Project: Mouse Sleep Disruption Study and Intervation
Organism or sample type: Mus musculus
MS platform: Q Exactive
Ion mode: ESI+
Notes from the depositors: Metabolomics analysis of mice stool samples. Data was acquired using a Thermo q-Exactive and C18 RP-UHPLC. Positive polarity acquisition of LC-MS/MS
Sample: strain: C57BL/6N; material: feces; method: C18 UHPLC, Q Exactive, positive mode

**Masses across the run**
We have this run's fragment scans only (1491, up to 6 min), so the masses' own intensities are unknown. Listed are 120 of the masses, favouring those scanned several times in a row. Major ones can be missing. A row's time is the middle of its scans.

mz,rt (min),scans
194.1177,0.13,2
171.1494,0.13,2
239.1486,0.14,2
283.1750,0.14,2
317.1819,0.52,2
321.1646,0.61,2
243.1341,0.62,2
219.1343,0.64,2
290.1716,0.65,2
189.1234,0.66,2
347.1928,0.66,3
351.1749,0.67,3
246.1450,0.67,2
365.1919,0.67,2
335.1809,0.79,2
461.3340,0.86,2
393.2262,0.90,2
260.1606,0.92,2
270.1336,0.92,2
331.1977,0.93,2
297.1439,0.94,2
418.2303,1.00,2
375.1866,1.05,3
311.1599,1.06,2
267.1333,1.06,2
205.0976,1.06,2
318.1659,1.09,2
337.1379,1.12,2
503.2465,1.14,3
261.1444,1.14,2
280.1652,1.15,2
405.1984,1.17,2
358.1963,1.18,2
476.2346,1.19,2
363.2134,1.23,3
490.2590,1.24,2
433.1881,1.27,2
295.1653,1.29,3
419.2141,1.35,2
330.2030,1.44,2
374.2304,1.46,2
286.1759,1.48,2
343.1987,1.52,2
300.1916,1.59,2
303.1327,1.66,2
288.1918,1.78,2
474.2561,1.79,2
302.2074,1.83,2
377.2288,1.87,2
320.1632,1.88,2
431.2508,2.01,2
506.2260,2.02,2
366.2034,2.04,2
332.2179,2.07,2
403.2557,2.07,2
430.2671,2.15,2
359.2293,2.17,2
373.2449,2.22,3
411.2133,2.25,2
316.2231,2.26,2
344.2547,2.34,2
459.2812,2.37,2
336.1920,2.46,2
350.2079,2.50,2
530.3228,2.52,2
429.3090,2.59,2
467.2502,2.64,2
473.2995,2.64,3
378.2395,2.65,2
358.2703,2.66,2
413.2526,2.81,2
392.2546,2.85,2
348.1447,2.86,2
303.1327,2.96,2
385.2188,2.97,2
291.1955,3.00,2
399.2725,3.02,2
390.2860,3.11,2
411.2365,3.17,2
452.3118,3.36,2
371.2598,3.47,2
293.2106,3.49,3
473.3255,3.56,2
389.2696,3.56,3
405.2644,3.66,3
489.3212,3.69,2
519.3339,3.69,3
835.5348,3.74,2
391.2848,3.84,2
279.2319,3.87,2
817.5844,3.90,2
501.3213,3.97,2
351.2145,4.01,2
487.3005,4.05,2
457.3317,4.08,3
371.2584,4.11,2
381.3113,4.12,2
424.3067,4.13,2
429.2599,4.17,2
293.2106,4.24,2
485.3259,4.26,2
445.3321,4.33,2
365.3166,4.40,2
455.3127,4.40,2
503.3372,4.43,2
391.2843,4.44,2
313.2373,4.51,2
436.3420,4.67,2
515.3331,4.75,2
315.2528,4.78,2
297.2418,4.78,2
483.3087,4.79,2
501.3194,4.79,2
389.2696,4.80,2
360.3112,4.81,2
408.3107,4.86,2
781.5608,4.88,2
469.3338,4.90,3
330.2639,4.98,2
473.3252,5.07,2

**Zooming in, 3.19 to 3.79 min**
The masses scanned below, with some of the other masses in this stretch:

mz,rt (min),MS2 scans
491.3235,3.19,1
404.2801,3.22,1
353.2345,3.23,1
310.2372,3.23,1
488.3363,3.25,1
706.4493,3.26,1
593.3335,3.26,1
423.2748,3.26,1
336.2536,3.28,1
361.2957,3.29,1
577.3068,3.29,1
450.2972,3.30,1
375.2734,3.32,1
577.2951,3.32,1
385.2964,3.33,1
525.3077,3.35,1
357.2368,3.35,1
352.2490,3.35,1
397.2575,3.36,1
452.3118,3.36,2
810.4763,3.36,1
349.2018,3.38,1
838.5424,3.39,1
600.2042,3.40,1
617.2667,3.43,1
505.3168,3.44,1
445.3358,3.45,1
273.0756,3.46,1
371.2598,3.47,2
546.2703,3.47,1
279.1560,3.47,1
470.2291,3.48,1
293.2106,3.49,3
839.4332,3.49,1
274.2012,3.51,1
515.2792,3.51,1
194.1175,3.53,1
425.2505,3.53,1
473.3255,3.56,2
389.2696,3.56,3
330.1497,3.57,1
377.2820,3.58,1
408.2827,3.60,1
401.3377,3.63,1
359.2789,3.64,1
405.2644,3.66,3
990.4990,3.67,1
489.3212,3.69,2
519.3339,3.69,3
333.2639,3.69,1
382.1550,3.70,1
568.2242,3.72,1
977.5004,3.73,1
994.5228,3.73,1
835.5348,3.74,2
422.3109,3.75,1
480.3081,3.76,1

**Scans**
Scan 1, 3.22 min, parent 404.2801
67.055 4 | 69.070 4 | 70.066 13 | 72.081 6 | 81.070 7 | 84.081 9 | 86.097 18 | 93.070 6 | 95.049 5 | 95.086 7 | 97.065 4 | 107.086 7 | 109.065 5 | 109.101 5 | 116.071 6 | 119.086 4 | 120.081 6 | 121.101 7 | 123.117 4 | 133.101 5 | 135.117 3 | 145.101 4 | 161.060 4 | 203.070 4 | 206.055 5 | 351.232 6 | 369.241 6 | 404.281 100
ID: Level 4: C24H38NO4+.
Fragment ions: 67.055 C5H7+; 69.070 C5H9+; 70.066 C4H8N+; 72.081 C4H10N+; 81.070 C6H9+; 84.081 C5H10N+; 86.097 C5H12N+; 93.070 C7H9+; 95.049 C6H7O+; 95.086 C7H11+; 97.065 C6H9O+; 107.086 C8H11+; 109.065 C7H9O+; 109.101 C8H13+; 116.071 C5H10NO2+; 119.086 C9H11+; 121.101 C9H13+; 123.117 C9H15+; 133.101 C10H13+; 135.117 C10H15+; 145.101 C11H13+; 161.060 C10H9O2+; 203.070 C12H11O3+; 351.232 C24H31O2+ loss of 2 H2O + NH3; 404.281 C24H38NO4+ (precursor)

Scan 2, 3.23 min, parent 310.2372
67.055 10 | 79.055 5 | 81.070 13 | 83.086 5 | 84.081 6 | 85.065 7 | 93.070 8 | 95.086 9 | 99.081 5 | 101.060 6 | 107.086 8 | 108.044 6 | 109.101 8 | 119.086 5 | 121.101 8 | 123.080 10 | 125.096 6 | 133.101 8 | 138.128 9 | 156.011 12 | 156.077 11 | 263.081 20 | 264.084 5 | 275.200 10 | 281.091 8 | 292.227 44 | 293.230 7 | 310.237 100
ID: Ion formula C18H32NO3+; adduct and structure open. Confidence 1.00.
Fragment ions: 67.055 C5H7+; 79.055 C6H7+; 81.070 C6H9+; 83.086 C6H11+; 85.065 C5H9O+; 93.070 C7H9+; 95.086 C7H11+; 99.081 C6H11O+; 101.060 C5H9O2+; 107.086 C8H11+; 109.101 C8H13+; 119.086 C9H11+; 121.101 C9H13+; 123.080 C8H11O+; 125.096 C8H13O+; 133.101 C10H13+; 275.200 C18H27O2+ loss of H2O + NH3; 292.227 C18H30NO2+ loss of H2O; 310.237 C18H32NO3+ (precursor)

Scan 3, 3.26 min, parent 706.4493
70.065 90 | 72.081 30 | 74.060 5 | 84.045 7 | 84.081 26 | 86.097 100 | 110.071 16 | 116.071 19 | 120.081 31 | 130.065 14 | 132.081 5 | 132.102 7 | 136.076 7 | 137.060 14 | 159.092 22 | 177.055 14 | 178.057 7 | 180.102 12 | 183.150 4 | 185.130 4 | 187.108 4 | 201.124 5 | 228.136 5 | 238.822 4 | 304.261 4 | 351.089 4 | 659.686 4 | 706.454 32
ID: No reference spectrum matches. No formula scored well. By mass alone: 159.092 C10H11N2+, 136.076 C8H10NO+, 130.065 C9H8N+, 116.071 C5H10NO2+, 86.097 C5H12N+, 84.081 C5H10N+, 84.045 C4H6NO+, 72.081 C4H10N+, 70.065 C4H8N+. Commonly read as 159.092 (tryptophan immonium), 86.097 (leucine or isoleucine immonium), 84.081 (lysine or pipecolate immonium), though other structures fit.

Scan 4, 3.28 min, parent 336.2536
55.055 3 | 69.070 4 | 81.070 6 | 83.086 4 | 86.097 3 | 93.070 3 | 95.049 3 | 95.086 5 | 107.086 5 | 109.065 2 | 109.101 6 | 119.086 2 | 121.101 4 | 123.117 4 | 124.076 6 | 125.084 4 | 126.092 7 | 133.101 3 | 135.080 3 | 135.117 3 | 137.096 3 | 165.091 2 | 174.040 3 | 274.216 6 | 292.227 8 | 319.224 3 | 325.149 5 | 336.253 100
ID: Ion formula C20H34NO3+; adduct and structure open. Confidence 1.00.
Fragment ions: 55.055 C4H7+; 69.070 C5H9+; 81.070 C6H9+; 83.086 C6H11+; 93.070 C7H9+; 95.049 C6H7O+; 95.086 C7H11+; 107.086 C8H11+; 109.065 C7H9O+; 109.101 C8H13+; 119.086 C9H11+; 121.101 C9H13+; 123.117 C9H15+; 133.101 C10H13+; 135.080 C9H11O+; 135.117 C10H15+; 137.096 C9H13O+; 165.091 C10H13O2+; 274.216 C18H28NO+ loss of C2H6O2; 292.227 C18H30NO2+ loss of C2H4O; 336.253 C20H34NO3+ (precursor)

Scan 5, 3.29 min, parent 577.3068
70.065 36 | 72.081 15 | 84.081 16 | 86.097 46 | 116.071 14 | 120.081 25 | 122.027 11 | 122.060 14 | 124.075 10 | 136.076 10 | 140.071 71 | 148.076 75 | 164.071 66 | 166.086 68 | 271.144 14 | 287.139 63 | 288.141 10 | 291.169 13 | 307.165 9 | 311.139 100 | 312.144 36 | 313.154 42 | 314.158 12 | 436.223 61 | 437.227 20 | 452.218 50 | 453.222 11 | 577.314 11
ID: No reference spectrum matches. No formula scored well. By mass alone: 136.076 C8H10NO+, 116.071 C5H10NO2+, 86.097 C5H12N+, 84.081 C5H10N+, 72.081 C4H10N+, 70.065 C4H8N+. Commonly read as 86.097 (leucine or isoleucine immonium), 84.081 (lysine or pipecolate immonium), 70.065 (proline immonium), though other structures fit.

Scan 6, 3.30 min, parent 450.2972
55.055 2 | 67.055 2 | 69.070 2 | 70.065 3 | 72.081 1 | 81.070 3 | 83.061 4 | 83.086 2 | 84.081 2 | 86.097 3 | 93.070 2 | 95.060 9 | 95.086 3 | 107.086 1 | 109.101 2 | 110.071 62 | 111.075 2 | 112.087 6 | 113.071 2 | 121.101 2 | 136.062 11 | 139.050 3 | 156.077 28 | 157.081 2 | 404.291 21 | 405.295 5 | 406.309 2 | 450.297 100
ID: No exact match. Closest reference: FA 18:2 amide of histidine ([M+H]+ 418.3064), shifted by +31.9898 (+O2). Likely C24H39N3O5, observed as [M+H]+. The link is tentative.
Fragment ions: 81.070 C6H9+; 83.061 C4H7N2+; 95.060 C5H7N2+; 95.086 C7H11+; 110.071 C5H8N3+; 112.087 C5H10N3+; 156.077 C6H10N3O2+; 404.291 C23H38N3O3+ loss of CH2O2; 450.297 C24H40N3O5+ (precursor)

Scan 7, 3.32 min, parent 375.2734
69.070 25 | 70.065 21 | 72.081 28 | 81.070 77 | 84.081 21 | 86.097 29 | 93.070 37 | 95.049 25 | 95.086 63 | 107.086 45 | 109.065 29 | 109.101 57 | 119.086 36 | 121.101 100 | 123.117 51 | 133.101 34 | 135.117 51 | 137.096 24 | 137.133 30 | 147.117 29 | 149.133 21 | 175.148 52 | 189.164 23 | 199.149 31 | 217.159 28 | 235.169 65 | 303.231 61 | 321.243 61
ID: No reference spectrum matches. No formula scored well. Mass differences fit 3 H2O to 321.243. By mass alone: 149.133 C11H17+, 147.117 C11H15+, 137.133 C10H17+, 135.117 C10H15+, 133.101 C10H13+, 123.117 C9H15+, 121.101 C9H13+, 119.086 C9H11+, 109.101 C8H13+, 107.086 C8H11+, 95.086 C7H11+, 95.049 C6H7O+, 93.070 C7H9+, 86.097 C5H12N+, 84.081 C5H10N+, 81.070 C6H9+, 72.081 C4H10N+, 70.065 C4H8N+, 69.070 C5H9+. Commonly read as 86.097 (leucine or isoleucine immonium), 84.081 (lysine or pipecolate immonium), 70.065 (proline immonium), though other structures fit.

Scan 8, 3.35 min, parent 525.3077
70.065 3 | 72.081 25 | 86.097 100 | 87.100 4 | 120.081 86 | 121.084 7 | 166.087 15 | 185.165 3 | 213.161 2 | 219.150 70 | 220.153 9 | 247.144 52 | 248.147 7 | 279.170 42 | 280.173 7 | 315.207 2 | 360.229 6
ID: C29H41N4O5+; most likely C29H40N4O5 as [M+H]+. No structure assigned. Confidence 0.99.
Fragment ions: 72.081 C4H10N+; 86.097 C5H12N+; 166.087 C9H12NO2+; 219.150 C13H19N2O+; 247.144 C14H19N2O2+; 279.170 C15H23N2O3+; 360.229 C20H30N3O3+
Chance of each structure for C29H40N4O5 [M+H]+: CC(C)CC(NC(=O)C(NC(=O)C(N)Cc1ccccc1)C(C)C)C(=O)NC(Cc1ccccc1)C(=O)O (in silico): 0.18; CCC(C)C(NC(=O)C(NC(=O)C(N)Cc1ccccc1)C(C)C)C(=O)NC(Cc1ccccc1)C(=O)O (in silico): 0.05; something else: 0.77

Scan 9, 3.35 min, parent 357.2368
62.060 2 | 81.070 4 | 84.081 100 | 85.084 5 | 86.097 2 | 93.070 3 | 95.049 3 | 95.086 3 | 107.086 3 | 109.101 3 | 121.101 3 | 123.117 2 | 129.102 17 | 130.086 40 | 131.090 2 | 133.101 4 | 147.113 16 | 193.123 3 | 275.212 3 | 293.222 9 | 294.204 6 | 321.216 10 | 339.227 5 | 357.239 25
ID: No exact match. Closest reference: FA 12:2 amide of lysine ([M+H]+ 325.2486), shifted by +31.9898 (+O2). Likely C18H32N2O5, observed as [M+H]+. Suggests two more oxygens. The link is tentative.
Fragment ions: 81.070 C6H9+; 84.081 C5H10N+; 86.097 C5H12N+; 93.070 C7H9+; 95.049 C6H7O+; 95.086 C7H11+; 107.086 C8H11+; 109.101 C8H13+; 121.101 C9H13+; 123.117 C9H15+; 129.102 C6H13N2O+; 133.101 C10H13+; 147.113 C6H15N2O2+; 193.123 C12H17O2+; 321.216 C18H29N2O3+ loss of 2 H2O; 339.227 C18H31N2O4+ loss of H2O; 357.239 C18H33N2O5+ (precursor)

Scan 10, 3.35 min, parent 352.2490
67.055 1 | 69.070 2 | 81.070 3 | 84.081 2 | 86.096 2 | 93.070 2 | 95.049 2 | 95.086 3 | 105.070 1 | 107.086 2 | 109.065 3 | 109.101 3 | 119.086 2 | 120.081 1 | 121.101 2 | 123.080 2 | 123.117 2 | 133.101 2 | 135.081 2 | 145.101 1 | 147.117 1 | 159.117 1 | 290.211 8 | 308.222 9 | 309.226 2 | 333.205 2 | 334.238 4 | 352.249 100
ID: Ion formula C20H34NO4+; adduct and structure open. Confidence 0.99.
Fragment ions: 67.055 C5H7+; 69.070 C5H9+; 81.070 C6H9+; 93.070 C7H9+; 95.049 C6H7O+; 95.086 C7H11+; 105.070 C8H9+; 107.086 C8H11+; 109.065 C7H9O+; 109.101 C8H13+; 119.086 C9H11+; 121.101 C9H13+; 123.080 C8H11O+; 123.117 C9H15+; 133.101 C10H13+; 135.081 C9H11O+; 145.101 C11H13+; 147.117 C11H15+; 159.117 C12H15+; 290.211 C18H28NO2+ loss of C2H6O2; 308.222 C18H30NO3+ loss of C2H4O; 334.238 C20H32NO3+ loss of H2O; 352.249 C20H34NO4+ (precursor)

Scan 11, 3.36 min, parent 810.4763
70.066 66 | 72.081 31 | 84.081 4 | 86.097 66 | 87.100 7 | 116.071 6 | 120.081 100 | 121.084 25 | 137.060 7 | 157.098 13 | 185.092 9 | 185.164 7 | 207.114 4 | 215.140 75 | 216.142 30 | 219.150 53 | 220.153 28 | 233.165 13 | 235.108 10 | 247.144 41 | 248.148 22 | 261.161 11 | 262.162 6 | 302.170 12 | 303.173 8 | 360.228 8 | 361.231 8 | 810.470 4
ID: C40H65N7NaO9+; most likely C40H65N7O9 as [M+Na]+. No structure assigned. Confidence 0.90. Likely class: Polypeptides. Another ion of the same compound would help confirm this.
Fragment ions: 70.066 C4H8N+; 72.081 C4H10N+; 86.097 C5H12N+; 116.071 C5H10NO2+; 137.060 C8H9O2+; 157.098 C7H13N2O2+; 185.092 C8H13N2O3+; 185.164 C10H21N2O+; 215.140 C10H19N2O3+; 219.150 C13H19N2O+; 220.153 C9H19N5Na+; 233.165 C14H21N2O+; 235.108 C12H15N2O3+; 247.144 C14H19N2O2+; 262.162 C8H20N7O3+; 810.470 C40H65N7NaO9+ (precursor)

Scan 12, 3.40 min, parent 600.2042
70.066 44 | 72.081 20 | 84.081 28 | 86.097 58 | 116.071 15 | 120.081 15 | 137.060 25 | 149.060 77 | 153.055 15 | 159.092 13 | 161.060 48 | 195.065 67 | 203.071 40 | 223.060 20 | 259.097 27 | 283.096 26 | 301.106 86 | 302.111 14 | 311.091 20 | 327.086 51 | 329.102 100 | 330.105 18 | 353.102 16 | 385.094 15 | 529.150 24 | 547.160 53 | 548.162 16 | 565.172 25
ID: Best ion formula, uncertain: C30H34NO12+. Confidence 0.88.
Fragment ions: 137.060 C8H9O2+; 149.060 C9H9O2+; 153.055 C8H9O3+; 161.060 C10H9O2+; 195.065 C10H11O4+; 203.071 C12H11O3+; 223.060 C11H11O5+; 259.097 C15H15O4+; 283.096 C17H15O4+; 301.106 C17H17O5+; 311.091 C18H15O5+; 327.086 C18H15O6+; 329.102 C18H17O6+; 353.102 C20H17O6+; 385.094 C20H17O8+; 529.150 C30H25O9+; 547.160 C30H27O10+ loss of 2 H2O + NH3; 565.172 C30H29O11+ loss of H2O + NH3

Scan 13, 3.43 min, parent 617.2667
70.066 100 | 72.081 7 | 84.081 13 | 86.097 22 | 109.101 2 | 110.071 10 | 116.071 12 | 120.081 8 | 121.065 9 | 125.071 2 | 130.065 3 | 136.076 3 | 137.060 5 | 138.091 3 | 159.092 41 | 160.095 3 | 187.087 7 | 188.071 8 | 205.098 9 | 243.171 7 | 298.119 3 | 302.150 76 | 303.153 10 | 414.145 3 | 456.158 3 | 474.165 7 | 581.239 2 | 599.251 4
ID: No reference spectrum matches. No formula scored well. By mass alone: 159.092 C10H11N2+, 121.065 C8H9O+, 116.071 C5H10NO2+, 86.097 C5H12N+, 84.081 C5H10N+, 72.081 C4H10N+, 70.066 C4H8N+. Commonly read as 159.092 (tryptophan immonium), 86.097 (leucine or isoleucine immonium), 70.066 (proline immonium), though other structures fit.

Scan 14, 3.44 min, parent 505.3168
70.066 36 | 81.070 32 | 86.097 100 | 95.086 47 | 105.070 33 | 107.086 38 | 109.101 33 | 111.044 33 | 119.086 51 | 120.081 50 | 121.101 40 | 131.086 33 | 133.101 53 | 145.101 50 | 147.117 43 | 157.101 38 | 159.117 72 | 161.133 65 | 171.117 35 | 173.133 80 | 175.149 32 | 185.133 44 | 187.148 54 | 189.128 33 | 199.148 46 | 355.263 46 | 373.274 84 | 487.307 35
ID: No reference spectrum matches. Ranked ion formulas (unconfirmed): C30H41N4O3+, score 0.34. Mass differences fit H2O to 487.307, C5H8O4 to 373.274. By mass alone: 173.133 C13H17+, 171.117 C13H15+, 161.133 C12H17+, 159.117 C12H15+, 157.101 C12H13+, 147.117 C11H15+, 145.101 C11H13+, 133.101 C10H13+, 131.086 C10H11+, 121.101 C9H13+, 119.086 C9H11+, 111.044 C6H7O2+, 109.101 C8H13+, 107.086 C8H11+, 105.070 C8H9+, 95.086 C7H11+, 86.097 C5H12N+, 81.070 C6H9+, 70.066 C4H8N+. Commonly read as 86.097 (leucine or isoleucine immonium), 70.066 (proline immonium), though other structures fit.

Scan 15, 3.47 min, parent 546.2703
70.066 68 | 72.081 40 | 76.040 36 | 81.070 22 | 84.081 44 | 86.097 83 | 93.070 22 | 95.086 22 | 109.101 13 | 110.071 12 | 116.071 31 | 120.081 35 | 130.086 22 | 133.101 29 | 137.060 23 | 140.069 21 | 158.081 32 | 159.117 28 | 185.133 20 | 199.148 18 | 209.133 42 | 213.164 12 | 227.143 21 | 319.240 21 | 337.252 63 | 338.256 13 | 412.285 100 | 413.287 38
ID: Ion formula C26H44NO9S+; adduct and structure open. Confidence 0.91.
Fragment ions: 70.066 C4H8N+; 72.081 C4H10N+; 76.040 C2H6NO2+; 81.070 C6H9+; 84.081 C5H10N+; 86.097 C5H12N+; 93.070 C7H9+; 95.086 C7H11+; 109.101 C8H13+; 116.071 C5H10NO2+; 133.101 C10H13+; 137.060 C8H9O2+; 158.081 C7H12NO3+; 159.117 C12H15+; 185.133 C14H17+; 199.148 C15H19+; 209.133 C16H17+; 213.164 C16H21+; 227.143 C16H19O+; 337.252 C24H33O+

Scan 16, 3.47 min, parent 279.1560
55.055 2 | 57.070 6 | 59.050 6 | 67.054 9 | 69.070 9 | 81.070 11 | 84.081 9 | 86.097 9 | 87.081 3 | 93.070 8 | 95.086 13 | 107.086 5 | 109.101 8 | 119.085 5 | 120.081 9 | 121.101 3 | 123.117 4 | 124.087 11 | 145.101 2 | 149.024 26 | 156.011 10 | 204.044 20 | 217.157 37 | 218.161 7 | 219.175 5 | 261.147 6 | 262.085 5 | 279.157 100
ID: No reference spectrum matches. No formula scored well. Mass differences fit H2O to 261.147. By mass alone: 123.117 C9H15+, 121.101 C9H13+, 109.101 C8H13+, 107.086 C8H11+, 95.086 C7H11+, 93.070 C7H9+, 87.081 C5H11O+, 86.097 C5H12N+, 84.081 C5H10N+, 81.070 C6H9+, 69.070 C5H9+, 67.054 C5H7+, 59.050 C3H7O+, 57.070 C4H9+, 55.055 C4H7+. Commonly read as 86.097 (leucine or isoleucine immonium), 84.081 (lysine or pipecolate immonium), though other structures fit.

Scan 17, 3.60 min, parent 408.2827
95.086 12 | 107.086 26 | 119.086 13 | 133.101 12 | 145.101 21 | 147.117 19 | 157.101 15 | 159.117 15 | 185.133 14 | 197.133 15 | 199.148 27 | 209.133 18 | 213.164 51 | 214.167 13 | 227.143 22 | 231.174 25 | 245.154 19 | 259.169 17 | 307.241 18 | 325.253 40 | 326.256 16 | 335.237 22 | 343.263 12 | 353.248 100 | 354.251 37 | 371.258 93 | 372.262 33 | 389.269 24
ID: C24H39O5+; most likely C24H38O5 as [M+H]+. No structure assigned. What was isolated is the M+1 isotope of that ion. Confidence 0.80.

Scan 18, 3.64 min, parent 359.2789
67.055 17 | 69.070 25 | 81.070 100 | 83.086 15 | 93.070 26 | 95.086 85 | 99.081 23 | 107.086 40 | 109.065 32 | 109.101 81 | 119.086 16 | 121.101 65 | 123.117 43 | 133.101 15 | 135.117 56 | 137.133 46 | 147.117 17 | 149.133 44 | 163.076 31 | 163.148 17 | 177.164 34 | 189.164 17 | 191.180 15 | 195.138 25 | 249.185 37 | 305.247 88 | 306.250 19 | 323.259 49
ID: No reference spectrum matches. No formula scored well. Mass differences fit 2 H2O to 323.259, 3 H2O to 305.247. By mass alone: 149.133 C11H17+, 147.117 C11H15+, 137.133 C10H17+, 135.117 C10H15+, 133.101 C10H13+, 123.117 C9H15+, 121.101 C9H13+, 119.086 C9H11+, 109.101 C8H13+, 107.086 C8H11+, 95.086 C7H11+, 93.070 C7H9+, 83.086 C6H11+, 81.070 C6H9+, 69.070 C5H9+, 67.055 C5H7+.

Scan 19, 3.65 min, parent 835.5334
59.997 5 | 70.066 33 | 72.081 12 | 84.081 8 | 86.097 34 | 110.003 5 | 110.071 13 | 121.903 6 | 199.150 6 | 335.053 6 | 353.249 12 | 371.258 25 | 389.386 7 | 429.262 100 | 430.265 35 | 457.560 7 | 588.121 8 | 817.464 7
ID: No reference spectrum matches. No formula scored well. By mass alone: 86.097 C5H12N+, 84.081 C5H10N+, 72.081 C4H10N+, 70.066 C4H8N+. Commonly read as 86.097 (leucine or isoleucine immonium), 70.066 (proline immonium), though other structures fit.

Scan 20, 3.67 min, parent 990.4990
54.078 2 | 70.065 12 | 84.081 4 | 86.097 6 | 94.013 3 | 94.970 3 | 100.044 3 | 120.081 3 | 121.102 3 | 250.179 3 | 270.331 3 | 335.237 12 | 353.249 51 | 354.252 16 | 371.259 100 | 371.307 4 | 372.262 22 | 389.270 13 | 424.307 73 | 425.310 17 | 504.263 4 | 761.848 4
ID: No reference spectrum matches. No formula scored well. By mass alone: 86.097 C5H12N+, 70.065 C4H8N+.

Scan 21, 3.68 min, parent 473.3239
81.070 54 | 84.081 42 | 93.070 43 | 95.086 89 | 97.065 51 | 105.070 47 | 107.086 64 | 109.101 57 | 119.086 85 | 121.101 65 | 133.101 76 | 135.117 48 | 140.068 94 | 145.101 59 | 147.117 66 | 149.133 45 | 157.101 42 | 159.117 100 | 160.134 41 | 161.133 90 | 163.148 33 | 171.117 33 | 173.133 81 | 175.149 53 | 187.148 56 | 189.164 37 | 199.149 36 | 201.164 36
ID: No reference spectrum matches. No formula scored well. By mass alone: 173.133 C13H17+, 171.117 C13H15+, 163.148 C12H19+, 161.133 C12H17+, 160.134 C8H18NO2+, 159.117 C12H15+, 157.101 C12H13+, 149.133 C11H17+, 147.117 C11H15+, 145.101 C11H13+, 135.117 C10H15+, 133.101 C10H13+, 121.101 C9H13+, 119.086 C9H11+, 109.101 C8H13+, 107.086 C8H11+, 105.070 C8H9+, 97.065 C6H9O+, 95.086 C7H11+, 93.070 C7H9+, 84.081 C5H10N+, 81.070 C6H9+. Commonly read as 84.081 (lysine or pipecolate immonium), though other structures fit.

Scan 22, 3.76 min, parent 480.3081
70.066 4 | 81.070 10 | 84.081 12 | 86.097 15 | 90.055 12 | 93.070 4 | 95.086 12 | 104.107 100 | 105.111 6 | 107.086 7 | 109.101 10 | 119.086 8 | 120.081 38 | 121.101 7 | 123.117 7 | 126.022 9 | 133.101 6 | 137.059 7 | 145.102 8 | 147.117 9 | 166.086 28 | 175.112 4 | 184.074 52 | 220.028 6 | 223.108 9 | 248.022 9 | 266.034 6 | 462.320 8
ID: C23H47NO7P+; most likely C23H46NO7P as [M+H]+. No structure assigned. Confidence 0.83. Likely class: Glycerophospholipids.
Fragment ions: 81.070 C6H9+; 84.081 C5H10N+; 86.097 C5H12N+; 90.055 C3H8NO2+; 95.086 C7H11+; 104.107 C5H14NO+; 107.086 C8H11+; 109.101 C8H13+; 119.086 C9H11+; 121.101 C9H13+; 123.117 C9H15+; 133.101 C10H13+; 137.059 C8H9O2+; 145.102 C11H13+; 147.117 C11H15+; 166.086 C9H12NO2+; 184.074 C5H15NO4P+; 223.108 C9H20O4P+

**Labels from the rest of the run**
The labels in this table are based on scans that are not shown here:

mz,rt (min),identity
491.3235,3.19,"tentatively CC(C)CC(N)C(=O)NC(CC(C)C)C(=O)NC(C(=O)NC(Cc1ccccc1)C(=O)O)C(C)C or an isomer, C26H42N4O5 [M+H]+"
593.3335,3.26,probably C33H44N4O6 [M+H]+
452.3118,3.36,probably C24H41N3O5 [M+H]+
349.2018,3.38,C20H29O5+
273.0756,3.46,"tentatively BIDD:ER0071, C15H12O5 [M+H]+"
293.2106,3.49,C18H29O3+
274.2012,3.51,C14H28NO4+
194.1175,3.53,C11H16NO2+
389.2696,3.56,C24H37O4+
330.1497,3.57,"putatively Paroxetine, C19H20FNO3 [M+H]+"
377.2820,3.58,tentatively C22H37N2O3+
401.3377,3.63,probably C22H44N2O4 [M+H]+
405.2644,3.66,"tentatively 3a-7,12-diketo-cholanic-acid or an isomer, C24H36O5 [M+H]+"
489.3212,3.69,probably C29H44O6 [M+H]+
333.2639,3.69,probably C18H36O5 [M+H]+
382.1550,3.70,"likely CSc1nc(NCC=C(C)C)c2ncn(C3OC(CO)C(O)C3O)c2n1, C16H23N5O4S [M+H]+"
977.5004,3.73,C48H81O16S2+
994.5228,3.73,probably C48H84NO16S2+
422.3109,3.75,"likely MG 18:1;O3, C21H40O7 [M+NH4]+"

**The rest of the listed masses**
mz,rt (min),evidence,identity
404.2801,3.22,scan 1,C24H38NO4+
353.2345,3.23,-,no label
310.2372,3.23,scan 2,C18H32NO3+
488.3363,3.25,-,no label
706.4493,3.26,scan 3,no label
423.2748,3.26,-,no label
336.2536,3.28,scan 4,C20H34NO3+
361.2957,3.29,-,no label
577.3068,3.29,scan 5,no label
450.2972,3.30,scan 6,probably C24H39N3O5 [M+H]+
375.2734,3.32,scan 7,no label
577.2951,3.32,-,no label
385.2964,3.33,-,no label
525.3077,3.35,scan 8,probably C29H40N4O5 [M+H]+
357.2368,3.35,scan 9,probably C18H32N2O5 [M+H]+
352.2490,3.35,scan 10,C20H34NO4+
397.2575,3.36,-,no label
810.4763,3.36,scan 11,probably C40H65N7O9 [M+Na]+
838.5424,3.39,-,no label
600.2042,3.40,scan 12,tentatively C30H34NO12+
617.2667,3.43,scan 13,no label
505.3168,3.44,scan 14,no label
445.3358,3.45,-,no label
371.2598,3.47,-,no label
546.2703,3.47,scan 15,C26H44NO9S+
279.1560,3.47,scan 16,no label
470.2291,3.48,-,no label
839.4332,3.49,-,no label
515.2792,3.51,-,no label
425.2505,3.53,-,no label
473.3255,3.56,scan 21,no label
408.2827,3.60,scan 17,perhaps an isotope peak of C24H39O5+
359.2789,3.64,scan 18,no label
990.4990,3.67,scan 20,no label
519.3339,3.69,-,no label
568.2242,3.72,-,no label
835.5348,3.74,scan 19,no label
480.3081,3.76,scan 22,probably C23H46NO7P [M+H]+